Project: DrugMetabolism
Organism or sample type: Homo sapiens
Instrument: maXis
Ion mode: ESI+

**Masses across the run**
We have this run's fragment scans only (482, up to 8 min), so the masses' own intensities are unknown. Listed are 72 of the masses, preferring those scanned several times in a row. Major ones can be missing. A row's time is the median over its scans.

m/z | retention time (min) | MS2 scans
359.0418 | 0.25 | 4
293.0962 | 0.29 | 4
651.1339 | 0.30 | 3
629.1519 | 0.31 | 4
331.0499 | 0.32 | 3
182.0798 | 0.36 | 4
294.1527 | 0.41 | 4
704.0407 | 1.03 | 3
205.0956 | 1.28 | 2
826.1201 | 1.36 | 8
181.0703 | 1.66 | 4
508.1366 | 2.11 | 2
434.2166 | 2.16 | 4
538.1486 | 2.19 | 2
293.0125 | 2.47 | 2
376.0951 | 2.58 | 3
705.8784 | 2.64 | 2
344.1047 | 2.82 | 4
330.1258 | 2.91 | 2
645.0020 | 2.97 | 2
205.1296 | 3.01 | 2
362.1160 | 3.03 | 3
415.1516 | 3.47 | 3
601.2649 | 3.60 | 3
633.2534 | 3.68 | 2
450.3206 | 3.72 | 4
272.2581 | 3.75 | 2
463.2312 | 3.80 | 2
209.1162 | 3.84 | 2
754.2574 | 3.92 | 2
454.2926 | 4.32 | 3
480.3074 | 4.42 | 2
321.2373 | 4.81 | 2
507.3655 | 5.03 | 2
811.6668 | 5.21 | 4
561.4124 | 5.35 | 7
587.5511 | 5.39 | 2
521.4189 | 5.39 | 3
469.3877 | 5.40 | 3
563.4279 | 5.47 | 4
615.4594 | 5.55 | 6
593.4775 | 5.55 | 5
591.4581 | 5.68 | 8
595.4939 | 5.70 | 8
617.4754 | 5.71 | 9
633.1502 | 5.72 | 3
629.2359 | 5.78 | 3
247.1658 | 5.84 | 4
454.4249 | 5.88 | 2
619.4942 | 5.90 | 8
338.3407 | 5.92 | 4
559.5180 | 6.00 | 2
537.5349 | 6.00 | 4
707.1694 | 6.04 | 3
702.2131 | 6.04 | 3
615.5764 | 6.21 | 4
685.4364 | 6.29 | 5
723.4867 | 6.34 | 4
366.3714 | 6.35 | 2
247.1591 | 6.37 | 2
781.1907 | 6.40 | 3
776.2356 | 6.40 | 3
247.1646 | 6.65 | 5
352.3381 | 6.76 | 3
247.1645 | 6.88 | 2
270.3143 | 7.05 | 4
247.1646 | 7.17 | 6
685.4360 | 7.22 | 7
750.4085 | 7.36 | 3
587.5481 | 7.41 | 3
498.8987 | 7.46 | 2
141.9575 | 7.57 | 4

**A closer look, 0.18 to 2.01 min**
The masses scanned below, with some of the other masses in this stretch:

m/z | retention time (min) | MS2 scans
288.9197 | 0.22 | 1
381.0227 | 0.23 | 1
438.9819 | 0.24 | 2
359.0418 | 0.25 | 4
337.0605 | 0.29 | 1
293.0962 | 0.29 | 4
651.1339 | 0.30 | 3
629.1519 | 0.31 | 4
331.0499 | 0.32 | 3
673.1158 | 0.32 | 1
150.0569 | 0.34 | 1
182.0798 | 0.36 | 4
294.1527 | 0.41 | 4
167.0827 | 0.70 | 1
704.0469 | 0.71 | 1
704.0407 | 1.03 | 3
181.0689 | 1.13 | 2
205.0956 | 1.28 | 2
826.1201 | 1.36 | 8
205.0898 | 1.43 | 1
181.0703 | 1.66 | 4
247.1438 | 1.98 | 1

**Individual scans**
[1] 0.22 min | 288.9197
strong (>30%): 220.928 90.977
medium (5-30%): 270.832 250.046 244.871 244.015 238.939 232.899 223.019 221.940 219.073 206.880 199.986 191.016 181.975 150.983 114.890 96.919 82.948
Likely inorganic or metal-containing ion. A better scan would help confirm this.

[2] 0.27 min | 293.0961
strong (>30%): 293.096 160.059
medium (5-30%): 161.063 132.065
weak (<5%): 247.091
Assigned product ions: 247.091 C9H15N2O6+, 160.059 C6H10NO4+, 132.065 C5H10NO3+. [M+H]+ of C10H16N2O8: EDTA, O=C(O)CN(CCN(CC(=O)O)CC(=O)O)CC(=O)O.
Chance of each structure for C10H16N2O8 [M+H]+:
EDTA, O=C(O)CN(CCN(CC(=O)O)CC(=O)O)CC(=O)O 0.94
other 0.06

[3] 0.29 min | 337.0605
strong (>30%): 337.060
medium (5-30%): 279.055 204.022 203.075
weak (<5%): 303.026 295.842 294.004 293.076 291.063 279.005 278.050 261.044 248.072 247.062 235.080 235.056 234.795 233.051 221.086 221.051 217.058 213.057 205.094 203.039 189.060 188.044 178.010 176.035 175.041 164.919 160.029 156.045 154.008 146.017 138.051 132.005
Comes out with scan 2, and the two masses fit one molecule, C10H16N2O8, as [M+H]+ there and [M+2Na-H]+ here. From this scan alone: Best ion formula, uncertain: C10H9N8O6+. A better scan would help confirm this.

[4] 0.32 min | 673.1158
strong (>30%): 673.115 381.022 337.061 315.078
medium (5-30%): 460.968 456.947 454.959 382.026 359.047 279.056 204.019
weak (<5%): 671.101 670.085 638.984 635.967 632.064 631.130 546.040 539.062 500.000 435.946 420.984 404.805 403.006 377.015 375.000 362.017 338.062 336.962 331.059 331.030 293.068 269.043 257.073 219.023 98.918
The ion at 337.061 would be the monomer if this is a proton-bound dimer. Tentative formulas, best first: C27H30O18P+, score 0.17. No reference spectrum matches.

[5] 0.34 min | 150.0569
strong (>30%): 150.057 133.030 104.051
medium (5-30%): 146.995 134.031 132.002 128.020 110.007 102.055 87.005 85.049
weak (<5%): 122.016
Losses from the precursor: NH3 to 133.030, CH2O2 to 104.051. Best ion formula, uncertain: C5H12NO2S+. A better scan would help confirm this.
Chance of each structure for C5H11NO2S [M+H]+:
Methionine, CSCCC(N)C(=O)O 0.21
S-Ethyl-cysteine, CCSCC(N)C(=O)O 0.04
other 0.75

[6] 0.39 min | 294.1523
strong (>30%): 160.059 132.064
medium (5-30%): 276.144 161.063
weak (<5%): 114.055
Fragments: 276.144 C12H22NO6+, 160.059 C6H10NO4+, 132.064 C5H10NO3+. C12H24NO7+; most likely C12H23NO7 as [M+H]+. No structure assigned. Likely class: Carboxylic acids and derivatives.

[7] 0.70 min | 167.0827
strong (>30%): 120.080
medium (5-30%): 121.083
Tentative formulas, best first: C8H11N2O2+, score 0.17. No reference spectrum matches.

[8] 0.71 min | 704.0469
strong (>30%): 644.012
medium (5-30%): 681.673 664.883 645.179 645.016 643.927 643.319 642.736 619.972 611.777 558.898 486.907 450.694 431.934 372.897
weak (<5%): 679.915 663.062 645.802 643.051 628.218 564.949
Tentative formulas, best first: C18H21F3N3O23+, score 0.99. Top candidate: [M+H]+ of C18H20F3N3O23. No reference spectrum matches.

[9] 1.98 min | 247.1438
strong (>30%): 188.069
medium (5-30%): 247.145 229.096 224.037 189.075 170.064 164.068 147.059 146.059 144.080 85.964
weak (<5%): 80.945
Losses from the precursor: C3H9N to 188.069. Best ion formula, uncertain: C14H19N2O2+. A better scan would help confirm this.

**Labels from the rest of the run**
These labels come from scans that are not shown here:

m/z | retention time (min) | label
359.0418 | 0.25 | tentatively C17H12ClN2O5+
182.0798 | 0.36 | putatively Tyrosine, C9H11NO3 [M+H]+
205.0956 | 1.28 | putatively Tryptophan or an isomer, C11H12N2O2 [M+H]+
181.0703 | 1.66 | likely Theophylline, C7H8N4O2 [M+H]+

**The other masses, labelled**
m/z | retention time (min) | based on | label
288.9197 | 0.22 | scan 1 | probably an inorganic or metal-containing ion
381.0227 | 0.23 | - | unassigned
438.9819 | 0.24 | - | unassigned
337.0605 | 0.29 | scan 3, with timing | tentatively C10H9N8O6+, though it may just be [M+2Na-H]+ of the molecule that gives 293.0962 (EDTA), usually a lab contaminant
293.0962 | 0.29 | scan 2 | EDTA, C10H16N2O8 [M+H]+, usually a lab contaminant
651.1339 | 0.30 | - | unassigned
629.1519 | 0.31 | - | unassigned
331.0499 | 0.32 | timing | probably [M+K]+ of the molecule that gives 293.0962 (EDTA), usually a lab contaminant
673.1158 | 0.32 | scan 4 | unassigned
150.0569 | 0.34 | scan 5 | tentatively C5H12NO2S+
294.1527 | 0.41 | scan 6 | probably C12H23NO7 [M+H]+
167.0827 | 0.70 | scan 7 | unassigned
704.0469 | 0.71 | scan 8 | unassigned
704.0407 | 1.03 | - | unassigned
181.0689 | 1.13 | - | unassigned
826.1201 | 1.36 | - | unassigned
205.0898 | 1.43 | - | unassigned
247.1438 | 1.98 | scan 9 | tentatively C14H19N2O2+

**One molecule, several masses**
- At 0.29 min, 2 masses probably come from one molecule, EDTA (C10H16N2O8), usually a lab contaminant: 293.0962 [M+H]+ and 331.0499 [M+K]+.